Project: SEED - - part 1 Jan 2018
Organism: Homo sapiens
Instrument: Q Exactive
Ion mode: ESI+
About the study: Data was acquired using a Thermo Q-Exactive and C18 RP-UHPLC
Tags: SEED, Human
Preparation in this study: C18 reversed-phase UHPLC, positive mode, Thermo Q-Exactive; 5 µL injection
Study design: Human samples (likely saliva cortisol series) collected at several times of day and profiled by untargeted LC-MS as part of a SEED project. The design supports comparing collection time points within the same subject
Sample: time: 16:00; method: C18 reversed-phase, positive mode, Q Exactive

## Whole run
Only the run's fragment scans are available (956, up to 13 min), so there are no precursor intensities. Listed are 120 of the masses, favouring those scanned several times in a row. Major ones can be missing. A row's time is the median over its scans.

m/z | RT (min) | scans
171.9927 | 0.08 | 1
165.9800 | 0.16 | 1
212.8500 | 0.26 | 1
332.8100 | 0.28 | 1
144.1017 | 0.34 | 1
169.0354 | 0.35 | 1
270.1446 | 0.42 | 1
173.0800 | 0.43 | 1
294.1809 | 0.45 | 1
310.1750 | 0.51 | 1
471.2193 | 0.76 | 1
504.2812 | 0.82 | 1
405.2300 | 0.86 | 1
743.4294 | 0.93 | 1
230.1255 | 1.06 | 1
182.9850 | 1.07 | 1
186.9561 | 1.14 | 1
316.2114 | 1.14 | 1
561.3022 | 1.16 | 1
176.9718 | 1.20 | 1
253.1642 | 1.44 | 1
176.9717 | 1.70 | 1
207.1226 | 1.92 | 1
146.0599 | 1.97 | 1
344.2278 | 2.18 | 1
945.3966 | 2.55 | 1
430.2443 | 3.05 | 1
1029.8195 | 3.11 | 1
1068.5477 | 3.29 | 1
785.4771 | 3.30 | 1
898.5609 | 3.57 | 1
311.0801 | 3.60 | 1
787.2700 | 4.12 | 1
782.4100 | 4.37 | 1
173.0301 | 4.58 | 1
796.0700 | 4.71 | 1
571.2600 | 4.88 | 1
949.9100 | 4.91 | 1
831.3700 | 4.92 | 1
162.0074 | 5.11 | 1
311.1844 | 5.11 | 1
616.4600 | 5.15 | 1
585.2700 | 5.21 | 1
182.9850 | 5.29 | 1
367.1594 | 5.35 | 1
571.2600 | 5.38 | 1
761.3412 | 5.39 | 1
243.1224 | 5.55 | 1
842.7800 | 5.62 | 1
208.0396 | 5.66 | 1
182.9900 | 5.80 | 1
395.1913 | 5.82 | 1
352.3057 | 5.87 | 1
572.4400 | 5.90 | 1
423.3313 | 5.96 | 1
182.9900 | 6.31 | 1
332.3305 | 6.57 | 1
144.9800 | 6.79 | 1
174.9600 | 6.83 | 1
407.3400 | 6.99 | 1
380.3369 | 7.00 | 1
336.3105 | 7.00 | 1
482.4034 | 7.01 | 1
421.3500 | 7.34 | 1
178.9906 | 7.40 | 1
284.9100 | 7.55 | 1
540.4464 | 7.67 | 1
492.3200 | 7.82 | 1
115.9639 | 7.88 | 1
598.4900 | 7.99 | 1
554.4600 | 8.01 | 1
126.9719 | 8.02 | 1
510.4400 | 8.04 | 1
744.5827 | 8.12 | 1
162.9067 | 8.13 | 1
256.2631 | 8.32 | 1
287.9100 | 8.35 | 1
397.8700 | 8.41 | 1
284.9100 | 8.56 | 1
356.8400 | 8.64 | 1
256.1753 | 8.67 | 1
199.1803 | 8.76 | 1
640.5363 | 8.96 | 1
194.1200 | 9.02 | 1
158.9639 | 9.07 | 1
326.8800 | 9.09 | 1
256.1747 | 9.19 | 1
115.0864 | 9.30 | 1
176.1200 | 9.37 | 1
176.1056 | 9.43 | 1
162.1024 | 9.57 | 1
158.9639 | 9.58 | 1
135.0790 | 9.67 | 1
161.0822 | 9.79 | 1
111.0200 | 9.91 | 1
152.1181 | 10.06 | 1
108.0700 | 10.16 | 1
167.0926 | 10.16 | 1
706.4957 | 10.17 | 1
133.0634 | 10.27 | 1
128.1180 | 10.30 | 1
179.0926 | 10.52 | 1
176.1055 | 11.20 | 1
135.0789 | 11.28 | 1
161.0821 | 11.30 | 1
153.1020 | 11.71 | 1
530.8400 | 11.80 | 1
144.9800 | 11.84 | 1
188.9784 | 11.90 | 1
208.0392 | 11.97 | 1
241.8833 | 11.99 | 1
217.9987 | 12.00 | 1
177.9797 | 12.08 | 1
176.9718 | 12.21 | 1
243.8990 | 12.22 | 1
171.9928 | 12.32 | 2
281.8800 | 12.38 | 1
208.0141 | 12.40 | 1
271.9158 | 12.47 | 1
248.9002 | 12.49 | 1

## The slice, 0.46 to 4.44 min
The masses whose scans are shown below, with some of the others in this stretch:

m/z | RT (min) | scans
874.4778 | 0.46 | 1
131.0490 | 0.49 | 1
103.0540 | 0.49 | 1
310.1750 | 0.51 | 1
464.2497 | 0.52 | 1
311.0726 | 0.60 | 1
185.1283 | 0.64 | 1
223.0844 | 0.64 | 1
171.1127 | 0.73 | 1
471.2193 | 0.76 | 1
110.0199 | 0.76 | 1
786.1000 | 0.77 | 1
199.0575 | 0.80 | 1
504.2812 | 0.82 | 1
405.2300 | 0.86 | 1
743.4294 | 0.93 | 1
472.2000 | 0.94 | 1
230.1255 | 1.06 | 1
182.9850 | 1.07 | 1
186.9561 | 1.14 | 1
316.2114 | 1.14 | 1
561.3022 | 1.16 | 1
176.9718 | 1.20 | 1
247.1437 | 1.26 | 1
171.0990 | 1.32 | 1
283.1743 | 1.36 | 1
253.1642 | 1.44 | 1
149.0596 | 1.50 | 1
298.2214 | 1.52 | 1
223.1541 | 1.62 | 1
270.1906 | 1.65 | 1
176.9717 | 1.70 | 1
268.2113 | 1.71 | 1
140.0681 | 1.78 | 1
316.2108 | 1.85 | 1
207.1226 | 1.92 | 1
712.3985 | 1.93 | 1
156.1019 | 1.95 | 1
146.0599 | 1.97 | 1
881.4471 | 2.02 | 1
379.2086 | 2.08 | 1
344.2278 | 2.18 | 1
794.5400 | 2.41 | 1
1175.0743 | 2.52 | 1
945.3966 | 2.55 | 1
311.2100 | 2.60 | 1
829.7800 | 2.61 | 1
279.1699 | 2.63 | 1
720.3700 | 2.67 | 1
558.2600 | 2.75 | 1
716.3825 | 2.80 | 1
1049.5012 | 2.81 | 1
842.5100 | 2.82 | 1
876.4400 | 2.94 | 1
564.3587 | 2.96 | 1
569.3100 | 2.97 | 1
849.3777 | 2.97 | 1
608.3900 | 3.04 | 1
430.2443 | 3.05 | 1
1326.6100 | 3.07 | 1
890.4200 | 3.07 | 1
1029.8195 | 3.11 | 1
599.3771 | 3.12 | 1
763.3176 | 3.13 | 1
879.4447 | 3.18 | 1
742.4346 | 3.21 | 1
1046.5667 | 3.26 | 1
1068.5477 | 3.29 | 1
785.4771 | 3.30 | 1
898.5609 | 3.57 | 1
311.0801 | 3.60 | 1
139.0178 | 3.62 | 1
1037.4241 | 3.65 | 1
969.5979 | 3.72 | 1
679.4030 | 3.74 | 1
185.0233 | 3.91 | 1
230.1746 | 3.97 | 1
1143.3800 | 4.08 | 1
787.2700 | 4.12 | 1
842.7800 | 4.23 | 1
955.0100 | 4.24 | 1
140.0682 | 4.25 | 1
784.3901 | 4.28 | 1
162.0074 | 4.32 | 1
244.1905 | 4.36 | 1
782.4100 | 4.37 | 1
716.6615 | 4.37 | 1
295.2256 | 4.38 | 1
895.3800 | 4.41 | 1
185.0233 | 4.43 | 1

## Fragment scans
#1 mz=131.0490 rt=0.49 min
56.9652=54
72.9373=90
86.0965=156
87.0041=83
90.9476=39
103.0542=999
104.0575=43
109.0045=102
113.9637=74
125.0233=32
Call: Mass differences fit CO to 103.0542. Small ions: 103.0542 C8H7+.

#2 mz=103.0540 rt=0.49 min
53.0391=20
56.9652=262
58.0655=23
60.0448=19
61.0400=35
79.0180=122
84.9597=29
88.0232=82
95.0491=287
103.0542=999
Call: Ion formula probably C8H7+. This ion alone may not settle the call.

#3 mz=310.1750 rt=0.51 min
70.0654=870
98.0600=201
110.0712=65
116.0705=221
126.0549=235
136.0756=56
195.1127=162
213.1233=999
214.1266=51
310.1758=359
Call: [M+H]+ of C15H23N3O4; probably Pro-Pro-Pro, O=C(O)C1CCCN1C(=O)C1CCCN1C(=O)C1CCCN1 or a near isomer. Estimated probability 0.78. Class: Polypeptides.
Peak formulas, by exact mass:
  70.0654 C4H8N+
  98.0600 C5H8NO+
  110.0712 C5H8N3+
  116.0705 C5H10NO2+
  126.0549 C6H8NO2+
  136.0756 C8H10NO+
  195.1127 C10H15N2O2+
  213.1233 C10H17N2O3+ (loss of C5H7NO)
  310.1758 C15H24N3O4+ precursor

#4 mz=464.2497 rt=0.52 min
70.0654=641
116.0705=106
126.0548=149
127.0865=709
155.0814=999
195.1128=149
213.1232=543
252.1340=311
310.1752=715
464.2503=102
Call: [M+H]+ of C22H33N5O6; probably NCC(=O)N1CCCC1C(=O)N1CCCC1C(=O)N1CCCC1C(=O)N1CCCC1C(=O)O or a near isomer. Estimated probability 0.75. Class: Polypeptides.
Peak formulas, by exact mass:
  70.0654 C4H8N+
  116.0705 C5H10NO2+
  126.0548 C6H8NO2+
  127.0865 C6H11N2O+
  155.0814 C7H11N2O2+
  195.1128 C10H15N2O2+
  213.1232 C10H17N2O3+
  252.1340 C12H18N3O3+
  310.1752 C15H24N3O4+
  464.2503 C22H34N5O6+ precursor

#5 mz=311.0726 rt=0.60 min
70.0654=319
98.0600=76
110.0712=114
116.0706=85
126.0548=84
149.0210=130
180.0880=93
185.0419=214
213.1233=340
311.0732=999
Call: Tentative formulas, best first: C10H19N2O5S2+ 0.34. Mass differences fit C6H10O5 to 149.0210. Small ions: 70.0654 C4H8N+. Often a marker: 70.0654 (proline immonium); isomers are possible.

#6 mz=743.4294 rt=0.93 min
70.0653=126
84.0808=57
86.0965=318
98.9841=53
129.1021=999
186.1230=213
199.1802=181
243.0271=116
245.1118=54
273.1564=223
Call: C33H59N8O11+; most likely C33H58N8O11 as [M+H]+. No structure assigned. Estimated probability 0.90.
Peak formulas, by exact mass:
  70.0653 C4H8N+
  84.0808 C5H10N+
  86.0965 C5H12N+
  129.1021 C6H13N2O+
  186.1230 C8H16N3O2+
  199.1802 C11H23N2O+

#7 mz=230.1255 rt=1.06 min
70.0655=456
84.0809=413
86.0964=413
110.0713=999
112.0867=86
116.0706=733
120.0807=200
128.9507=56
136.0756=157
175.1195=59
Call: Small ions: 120.0807 C8H10N+, 112.0867 C5H10N3+, 86.0964 C5H12N+, 84.0809 C5H10N+, 70.0655 C4H8N+. Often a marker: 120.0807 (phenylalanine immonium), 86.0964 (leucine or isoleucine immonium), 84.0809 (lysine or pipecolate immonium); isomers are possible.

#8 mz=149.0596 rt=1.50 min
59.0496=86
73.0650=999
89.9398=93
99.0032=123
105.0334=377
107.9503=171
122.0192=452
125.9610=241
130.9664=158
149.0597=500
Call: Ion formula probably C9H9O2+.

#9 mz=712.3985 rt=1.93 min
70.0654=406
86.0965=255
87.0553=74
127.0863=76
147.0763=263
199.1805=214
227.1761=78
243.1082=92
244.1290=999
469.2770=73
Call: Small ions: 147.0763 C5H11N2O3+, 87.0553 C3H7N2O+, 86.0965 C5H12N+, 70.0654 C4H8N+. Often a marker: 86.0965 (leucine or isoleucine immonium), 70.0654 (proline immonium); isomers are possible.

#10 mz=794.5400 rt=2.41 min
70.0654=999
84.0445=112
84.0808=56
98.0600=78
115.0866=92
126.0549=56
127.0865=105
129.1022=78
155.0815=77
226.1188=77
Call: Small ions: 115.0866 C5H11N2O+, 84.0808 C5H10N+, 84.0445 C4H6NO+, 70.0654 C4H8N+. Often a marker: 70.0654 (proline immonium); isomers are possible.

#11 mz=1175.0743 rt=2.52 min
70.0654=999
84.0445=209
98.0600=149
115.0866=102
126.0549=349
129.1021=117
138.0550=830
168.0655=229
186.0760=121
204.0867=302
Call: Small ions: 115.0866 C5H11N2O+, 84.0445 C4H6NO+, 70.0654 C4H8N+. Often a marker: 84.0445 (glutamate or glutamine fragment), 70.0654 (proline immonium); isomers are possible.

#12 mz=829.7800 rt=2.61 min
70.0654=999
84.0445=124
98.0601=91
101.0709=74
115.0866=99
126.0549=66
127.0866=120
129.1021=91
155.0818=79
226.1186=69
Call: Small ions: 115.0866 C5H11N2O+, 101.0709 C4H9N2O+, 98.0601 C5H8NO+, 84.0445 C4H6NO+, 70.0654 C4H8N+. Often a marker: 70.0654 (proline immonium); isomers are possible.

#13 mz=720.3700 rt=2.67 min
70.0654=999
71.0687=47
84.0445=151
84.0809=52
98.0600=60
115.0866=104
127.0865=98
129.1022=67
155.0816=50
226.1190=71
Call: Small ions: 155.0816 C7H11N2O2+, 115.0866 C5H11N2O+, 84.0809 C5H10N+, 84.0445 C4H6NO+, 70.0654 C4H8N+. Often a marker: 84.0445 (glutamate or glutamine fragment), 70.0654 (proline immonium); isomers are possible.

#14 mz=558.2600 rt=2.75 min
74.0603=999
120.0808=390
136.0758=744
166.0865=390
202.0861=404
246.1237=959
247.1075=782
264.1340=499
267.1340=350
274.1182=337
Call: Tentative formulas, best first: C32H36N3O6+ 0.21. Small ions: 136.0758 C8H10NO+, 120.0808 C8H10N+, 74.0603 C3H8NO+. Often a marker: 136.0758 (tyrosine immonium), 120.0808 (phenylalanine immonium); isomers are possible.

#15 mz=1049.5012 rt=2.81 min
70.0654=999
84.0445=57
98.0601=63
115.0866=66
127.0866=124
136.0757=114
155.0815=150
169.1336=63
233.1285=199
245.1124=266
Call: Small ions: 115.0866 C5H11N2O+, 84.0445 C4H6NO+, 70.0654 C4H8N+. Often a marker: 70.0654 (proline immonium); isomers are possible.

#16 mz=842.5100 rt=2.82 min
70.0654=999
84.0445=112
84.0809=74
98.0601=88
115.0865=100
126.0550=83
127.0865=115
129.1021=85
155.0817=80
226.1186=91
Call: Small ions: 115.0865 C5H11N2O+, 84.0809 C5H10N+, 84.0445 C4H6NO+, 70.0654 C4H8N+. Often a marker: 70.0654 (proline immonium); isomers are possible.

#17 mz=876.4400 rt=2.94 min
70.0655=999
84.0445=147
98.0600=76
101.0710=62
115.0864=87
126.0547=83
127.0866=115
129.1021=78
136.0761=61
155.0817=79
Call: Small ions: 136.0761 C8H10NO+, 115.0864 C5H11N2O+, 101.0710 C4H9N2O+, 84.0445 C4H6NO+, 70.0655 C4H8N+. Often a marker: 70.0655 (proline immonium); isomers are possible.

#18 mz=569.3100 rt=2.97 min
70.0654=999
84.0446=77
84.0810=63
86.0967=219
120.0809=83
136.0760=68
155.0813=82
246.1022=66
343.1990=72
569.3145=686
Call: Small ions: 136.0760 C8H10NO+, 120.0809 C8H10N+, 86.0967 C5H12N+, 84.0810 C5H10N+, 84.0446 C4H6NO+, 70.0654 C4H8N+. Often a marker: 86.0967 (leucine or isoleucine immonium), 70.0654 (proline immonium); isomers are possible.

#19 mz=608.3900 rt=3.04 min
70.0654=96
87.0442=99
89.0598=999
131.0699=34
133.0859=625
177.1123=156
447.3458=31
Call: Tentative formulas, best first: C32H54N3O8+ 0.70. Under C32H54N3O8+: peaks explained: 87.0442 C4H7O2+, 70.0654 C4H8N+.

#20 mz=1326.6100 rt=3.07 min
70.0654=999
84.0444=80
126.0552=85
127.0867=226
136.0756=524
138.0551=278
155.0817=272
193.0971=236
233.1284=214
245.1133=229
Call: Small ions: 138.0551 C7H8NO2+, 127.0867 C6H11N2O+, 126.0552 C6H8NO2+, 84.0444 C4H6NO+, 70.0654 C4H8N+. Often a marker: 70.0654 (proline immonium); isomers are possible.

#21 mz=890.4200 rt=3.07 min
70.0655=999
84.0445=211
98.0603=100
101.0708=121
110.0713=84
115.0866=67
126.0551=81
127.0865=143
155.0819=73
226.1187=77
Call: Small ions: 126.0551 C6H8NO2+, 115.0866 C5H11N2O+, 101.0708 C4H9N2O+, 98.0603 C5H8NO+, 84.0445 C4H6NO+, 70.0655 C4H8N+. Often a marker: 84.0445 (glutamate or glutamine fragment), 70.0655 (proline immonium); isomers are possible.

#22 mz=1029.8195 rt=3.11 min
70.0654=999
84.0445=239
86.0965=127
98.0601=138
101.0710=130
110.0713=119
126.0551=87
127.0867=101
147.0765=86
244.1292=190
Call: Small ions: 147.0765 C5H11N2O3+, 127.0867 C6H11N2O+, 126.0551 C6H8NO2+, 101.0710 C4H9N2O+, 86.0965 C5H12N+, 84.0445 C4H6NO+, 70.0654 C4H8N+. Often a marker: 84.0445 (glutamate or glutamine fragment), 70.0654 (proline immonium); isomers are possible.

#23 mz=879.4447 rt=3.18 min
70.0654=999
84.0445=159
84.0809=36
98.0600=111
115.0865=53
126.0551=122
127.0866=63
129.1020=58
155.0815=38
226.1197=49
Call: C38H64N8NaO14+; most likely C38H64N8O14 as [M+Na]+. No structure assigned. This ion alone may not settle the call. Estimated probability 0.90.
Peak formulas, by exact mass:
  70.0654 C4H8N+
  84.0445 C4H6NO+
  98.0600 C5H8NO+
  115.0865 C5H11N2O+
  126.0551 C6H8NO2+
  127.0866 C6H11N2O+
  129.1020 C6H13N2O+

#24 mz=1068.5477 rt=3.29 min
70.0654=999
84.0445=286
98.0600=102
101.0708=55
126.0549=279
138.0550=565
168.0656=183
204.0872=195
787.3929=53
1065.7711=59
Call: Small ions: 101.0708 C4H9N2O+, 84.0445 C4H6NO+, 70.0654 C4H8N+. Often a marker: 84.0445 (glutamate or glutamine fragment), 70.0654 (proline immonium); isomers are possible.

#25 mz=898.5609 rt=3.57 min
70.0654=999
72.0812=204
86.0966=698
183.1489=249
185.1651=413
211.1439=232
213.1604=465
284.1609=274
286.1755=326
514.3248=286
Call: Small ions: 86.0966 C5H12N+, 72.0812 C4H10N+, 70.0654 C4H8N+. Often a marker: 86.0966 (leucine or isoleucine immonium), 70.0654 (proline immonium); isomers are possible.

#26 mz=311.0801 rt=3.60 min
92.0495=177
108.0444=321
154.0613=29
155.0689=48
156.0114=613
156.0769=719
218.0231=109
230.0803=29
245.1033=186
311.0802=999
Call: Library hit: Sulfadimethoxine; C12H14N4O4S; [M+H]+; c1(S(=O)(=O)Nc2cc(OC)nc(OC)n2)ccc(N)cc1. The isomer Sulfadoxine (COc1ncnc(NS(=O)(=O)c2ccc(N)cc2)c1OC) fits about as well. Class: Benzenoids / Benzene and substituted derivatives.
Peak formulas, by exact mass:
  92.0495 C6H6N+
  108.0444 C6H6NO+
  154.0613 C6H8N3O2+
  156.0114 C6H6NO2S+
  156.0769 C6H10N3O2+
  218.0231 C6H8N3O4S+ (loss of C6H7N)
  245.1033 C12H13N4O2+ (loss of H2O2S)
  311.0802 C12H15N4O4S+ precursor

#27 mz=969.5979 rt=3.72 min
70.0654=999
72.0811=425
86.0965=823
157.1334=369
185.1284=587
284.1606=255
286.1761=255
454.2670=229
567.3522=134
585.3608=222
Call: Small ions: 86.0965 C5H12N+, 72.0811 C4H10N+, 70.0654 C4H8N+. Often a marker: 86.0965 (leucine or isoleucine immonium), 70.0654 (proline immonium); isomers are possible.

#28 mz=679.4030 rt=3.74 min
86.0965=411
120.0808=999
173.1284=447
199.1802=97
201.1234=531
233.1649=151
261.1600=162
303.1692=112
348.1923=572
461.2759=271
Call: C33H55N6O9+; most likely C33H54N6O9 as [M+H]+. No structure assigned. Estimated probability 0.99. Class: Polypeptides.
Peak formulas, by exact mass:
  86.0965 C5H12N+
  120.0808 C8H10N+
  173.1284 C8H17N2O2+
  199.1802 C11H23N2O+
  201.1234 C9H17N2O3+
  233.1649 C14H21N2O+
  261.1600 C15H21N2O2+
  303.1692 C17H23N2O3+
  348.1923 C18H26N3O4+

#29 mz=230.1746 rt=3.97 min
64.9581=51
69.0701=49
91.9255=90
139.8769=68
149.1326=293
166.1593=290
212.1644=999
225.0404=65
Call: C12H24NO3+; most likely C12H23NO3 as [M+H]+. No structure assigned. Estimated probability 0.98.
Peak formulas, by exact mass:
  69.0701 C5H9+
  149.1326 C11H17+
  166.1593 C11H20N+ (loss of CH2O2 + H2O)
  212.1644 C12H22NO2+ (loss of H2O)

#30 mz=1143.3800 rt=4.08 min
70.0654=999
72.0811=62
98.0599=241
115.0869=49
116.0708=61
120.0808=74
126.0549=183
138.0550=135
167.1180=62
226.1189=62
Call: Small ions: 167.1180 C9H15N2O+, 138.0550 C7H8NO2+, 120.0808 C8H10N+, 116.0708 C5H10NO2+, 72.0811 C4H10N+, 70.0654 C4H8N+. Often a marker: 70.0654 (proline immonium); isomers are possible.

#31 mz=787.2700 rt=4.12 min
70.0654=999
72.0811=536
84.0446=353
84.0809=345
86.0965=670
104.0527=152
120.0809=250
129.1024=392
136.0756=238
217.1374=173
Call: Small ions: 129.1024 C6H13N2O+, 120.0809 C8H10N+, 86.0965 C5H12N+, 84.0809 C5H10N+, 84.0446 C4H6NO+, 72.0811 C4H10N+, 70.0654 C4H8N+. Often a marker: 120.0809 (phenylalanine immonium), 86.0965 (leucine or isoleucine immonium), 84.0809 (lysine or pipecolate immonium); isomers are possible.

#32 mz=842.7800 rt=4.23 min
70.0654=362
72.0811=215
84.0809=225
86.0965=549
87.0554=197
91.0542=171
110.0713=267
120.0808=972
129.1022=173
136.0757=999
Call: Small ions: 120.0808 C8H10N+, 91.0542 C7H7+, 87.0554 C3H7N2O+, 86.0965 C5H12N+, 84.0809 C5H10N+, 72.0811 C4H10N+, 70.0654 C4H8N+. Often a marker: 120.0808 (phenylalanine immonium), 91.0542 (benzyl or tropylium), 86.0965 (leucine or isoleucine immonium); isomers are possible.

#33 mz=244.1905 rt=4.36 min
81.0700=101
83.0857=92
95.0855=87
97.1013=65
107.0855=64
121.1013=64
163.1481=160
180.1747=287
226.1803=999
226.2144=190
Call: C13H26NO3+; most likely C13H25NO3 as [M+H]+. No structure assigned. Estimated probability 0.98.
Peak formulas, by exact mass:
  81.0700 C6H9+
  83.0857 C6H11+
  95.0855 C7H11+
  97.1013 C7H13+
  107.0855 C8H11+
  121.1013 C9H13+
  163.1481 C12H19+
  180.1747 C12H22N+ (loss of CH2O2 + H2O)
  226.1803 C13H24NO2+ (loss of H2O)
Structure candidates for C13H25NO3 [M+H]+, most likely first:
  13-amino-13-oxotridecanoic acid, NC(=O)CCCCCCCCCCCC(=O)O (in silico), p=0.21
  none of these, p=0.79

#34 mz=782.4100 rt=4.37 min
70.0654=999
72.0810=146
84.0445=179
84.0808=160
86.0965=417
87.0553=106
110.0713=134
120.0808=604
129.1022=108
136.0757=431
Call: Small ions: 120.0808 C8H10N+, 87.0553 C3H7N2O+, 86.0965 C5H12N+, 84.0808 C5H10N+, 84.0445 C4H6NO+, 72.0810 C4H10N+, 70.0654 C4H8N+. Often a marker: 120.0808 (phenylalanine immonium), 86.0965 (leucine or isoleucine immonium), 84.0808 (lysine or pipecolate immonium); isomers are possible.

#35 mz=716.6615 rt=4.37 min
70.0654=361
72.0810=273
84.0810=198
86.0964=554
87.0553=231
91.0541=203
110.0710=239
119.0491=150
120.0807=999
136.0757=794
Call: Small ions: 120.0807 C8H10N+, 110.0710 C5H8N3+, 91.0541 C7H7+, 87.0553 C3H7N2O+, 86.0964 C5H12N+, 84.0810 C5H10N+, 72.0810 C4H10N+, 70.0654 C4H8N+. Often a marker: 120.0807 (phenylalanine immonium), 110.0710 (histidine immonium), 91.0541 (benzyl or tropylium); isomers are possible.

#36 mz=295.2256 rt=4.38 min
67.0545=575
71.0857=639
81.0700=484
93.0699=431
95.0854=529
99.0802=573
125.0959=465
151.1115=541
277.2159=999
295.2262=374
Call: The ion is C18H31O3+. Estimated probability 1.00.
Peak formulas, by exact mass:
  67.0545 C5H7+
  71.0857 C5H11+
  81.0700 C6H9+
  93.0699 C7H9+
  95.0854 C7H11+
  99.0802 C6H11O+
  125.0959 C8H13O+
  151.1115 C10H15O+
  277.2159 C18H29O2+ (loss of H2O)
  295.2262 C18H31O3+ precursor

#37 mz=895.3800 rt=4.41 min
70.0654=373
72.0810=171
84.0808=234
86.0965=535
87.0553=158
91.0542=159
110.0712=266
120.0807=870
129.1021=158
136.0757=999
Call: Small ions: 120.0807 C8H10N+, 91.0542 C7H7+, 87.0553 C3H7N2O+, 86.0965 C5H12N+, 84.0808 C5H10N+, 72.0810 C4H10N+, 70.0654 C4H8N+. Often a marker: 120.0807 (phenylalanine immonium), 91.0542 (benzyl or tropylium), 86.0965 (leucine or isoleucine immonium); isomers are possible.

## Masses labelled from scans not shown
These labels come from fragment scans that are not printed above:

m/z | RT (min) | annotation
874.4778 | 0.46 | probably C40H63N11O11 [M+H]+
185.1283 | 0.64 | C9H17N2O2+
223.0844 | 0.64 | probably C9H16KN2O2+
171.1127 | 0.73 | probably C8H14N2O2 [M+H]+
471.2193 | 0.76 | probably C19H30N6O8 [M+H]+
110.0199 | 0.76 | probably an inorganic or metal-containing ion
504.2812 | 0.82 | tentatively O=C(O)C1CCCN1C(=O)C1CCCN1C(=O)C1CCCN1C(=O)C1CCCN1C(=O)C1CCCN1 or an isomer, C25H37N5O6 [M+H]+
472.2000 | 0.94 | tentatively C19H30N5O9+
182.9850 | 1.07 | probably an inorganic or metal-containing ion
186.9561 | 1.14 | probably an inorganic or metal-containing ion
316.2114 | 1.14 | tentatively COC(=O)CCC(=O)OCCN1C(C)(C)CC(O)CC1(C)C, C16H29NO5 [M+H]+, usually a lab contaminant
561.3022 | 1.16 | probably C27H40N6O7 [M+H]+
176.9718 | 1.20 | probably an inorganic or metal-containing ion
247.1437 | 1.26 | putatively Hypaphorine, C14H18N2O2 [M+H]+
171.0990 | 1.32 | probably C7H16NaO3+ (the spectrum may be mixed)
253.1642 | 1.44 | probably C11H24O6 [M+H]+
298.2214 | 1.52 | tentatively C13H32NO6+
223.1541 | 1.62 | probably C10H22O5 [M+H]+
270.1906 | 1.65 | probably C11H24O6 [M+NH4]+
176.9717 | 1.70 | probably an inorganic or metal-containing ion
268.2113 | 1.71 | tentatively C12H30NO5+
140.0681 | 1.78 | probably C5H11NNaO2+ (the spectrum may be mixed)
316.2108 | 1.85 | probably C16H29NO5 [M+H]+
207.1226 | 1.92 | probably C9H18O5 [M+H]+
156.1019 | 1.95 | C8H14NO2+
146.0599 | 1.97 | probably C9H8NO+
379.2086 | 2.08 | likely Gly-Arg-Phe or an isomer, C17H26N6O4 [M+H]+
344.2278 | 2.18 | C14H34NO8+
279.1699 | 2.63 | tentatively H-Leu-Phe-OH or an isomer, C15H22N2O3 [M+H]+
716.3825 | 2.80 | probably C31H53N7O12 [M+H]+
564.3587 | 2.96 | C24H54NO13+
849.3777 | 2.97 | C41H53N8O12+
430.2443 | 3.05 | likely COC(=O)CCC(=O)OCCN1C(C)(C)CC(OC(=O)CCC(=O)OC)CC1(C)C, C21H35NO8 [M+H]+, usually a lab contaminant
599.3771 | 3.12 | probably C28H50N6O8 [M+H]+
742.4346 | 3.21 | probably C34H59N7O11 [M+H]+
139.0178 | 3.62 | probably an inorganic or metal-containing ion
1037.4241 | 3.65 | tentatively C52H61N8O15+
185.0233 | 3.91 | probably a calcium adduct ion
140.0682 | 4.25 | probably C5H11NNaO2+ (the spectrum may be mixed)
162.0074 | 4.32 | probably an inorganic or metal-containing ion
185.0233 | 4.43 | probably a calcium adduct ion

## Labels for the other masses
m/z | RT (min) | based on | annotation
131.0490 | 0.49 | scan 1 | unassigned
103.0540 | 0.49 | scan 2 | tentatively C8H7+
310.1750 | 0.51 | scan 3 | likely Pro-Pro-Pro or an isomer, C15H23N3O4 [M+H]+
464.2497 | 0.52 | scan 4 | likely NCC(=O)N1CCCC1C(=O)N1CCCC1C(=O)N1CCCC1C(=O)N1CCCC1C(=O)O or an isomer, C22H33N5O6 [M+H]+
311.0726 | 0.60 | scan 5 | unassigned
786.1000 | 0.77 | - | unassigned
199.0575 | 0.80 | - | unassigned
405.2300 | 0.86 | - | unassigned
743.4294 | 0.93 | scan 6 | probably C33H58N8O11 [M+H]+
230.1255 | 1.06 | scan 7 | unassigned
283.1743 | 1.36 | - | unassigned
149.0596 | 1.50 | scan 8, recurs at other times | tentatively C9H9O2+ (perhaps background, or a peak's tail)
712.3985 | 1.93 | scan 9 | unassigned
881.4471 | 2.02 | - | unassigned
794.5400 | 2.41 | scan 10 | unassigned
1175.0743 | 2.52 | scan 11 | unassigned
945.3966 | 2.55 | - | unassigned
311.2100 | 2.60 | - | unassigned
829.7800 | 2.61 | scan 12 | unassigned
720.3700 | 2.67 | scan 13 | unassigned
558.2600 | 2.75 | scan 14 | unassigned
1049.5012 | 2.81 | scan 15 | unassigned
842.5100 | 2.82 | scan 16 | unassigned
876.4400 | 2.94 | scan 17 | unassigned
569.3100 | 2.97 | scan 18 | unassigned
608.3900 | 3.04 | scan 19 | unassigned
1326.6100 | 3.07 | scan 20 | unassigned
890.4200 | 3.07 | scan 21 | unassigned
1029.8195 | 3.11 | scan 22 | unassigned
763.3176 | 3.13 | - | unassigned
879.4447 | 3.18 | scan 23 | probably C38H64N8O14 [M+Na]+
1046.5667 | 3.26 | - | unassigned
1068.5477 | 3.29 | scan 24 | unassigned
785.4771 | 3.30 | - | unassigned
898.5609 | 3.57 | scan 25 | unassigned
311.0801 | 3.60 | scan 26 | putatively Sulfadimethoxine or an isomer, C12H14N4O4S [M+H]+, often an added standard
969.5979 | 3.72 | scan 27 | unassigned
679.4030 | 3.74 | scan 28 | probably C33H54N6O9 [M+H]+
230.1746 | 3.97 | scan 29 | probably C12H23NO3 [M+H]+
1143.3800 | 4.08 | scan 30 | unassigned
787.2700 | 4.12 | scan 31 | unassigned
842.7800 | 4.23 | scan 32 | unassigned
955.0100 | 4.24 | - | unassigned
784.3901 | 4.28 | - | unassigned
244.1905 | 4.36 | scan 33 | probably C13H25NO3 [M+H]+
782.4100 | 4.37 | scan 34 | unassigned
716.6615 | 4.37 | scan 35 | unassigned
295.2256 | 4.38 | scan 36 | C18H31O3+
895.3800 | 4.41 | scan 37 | unassigned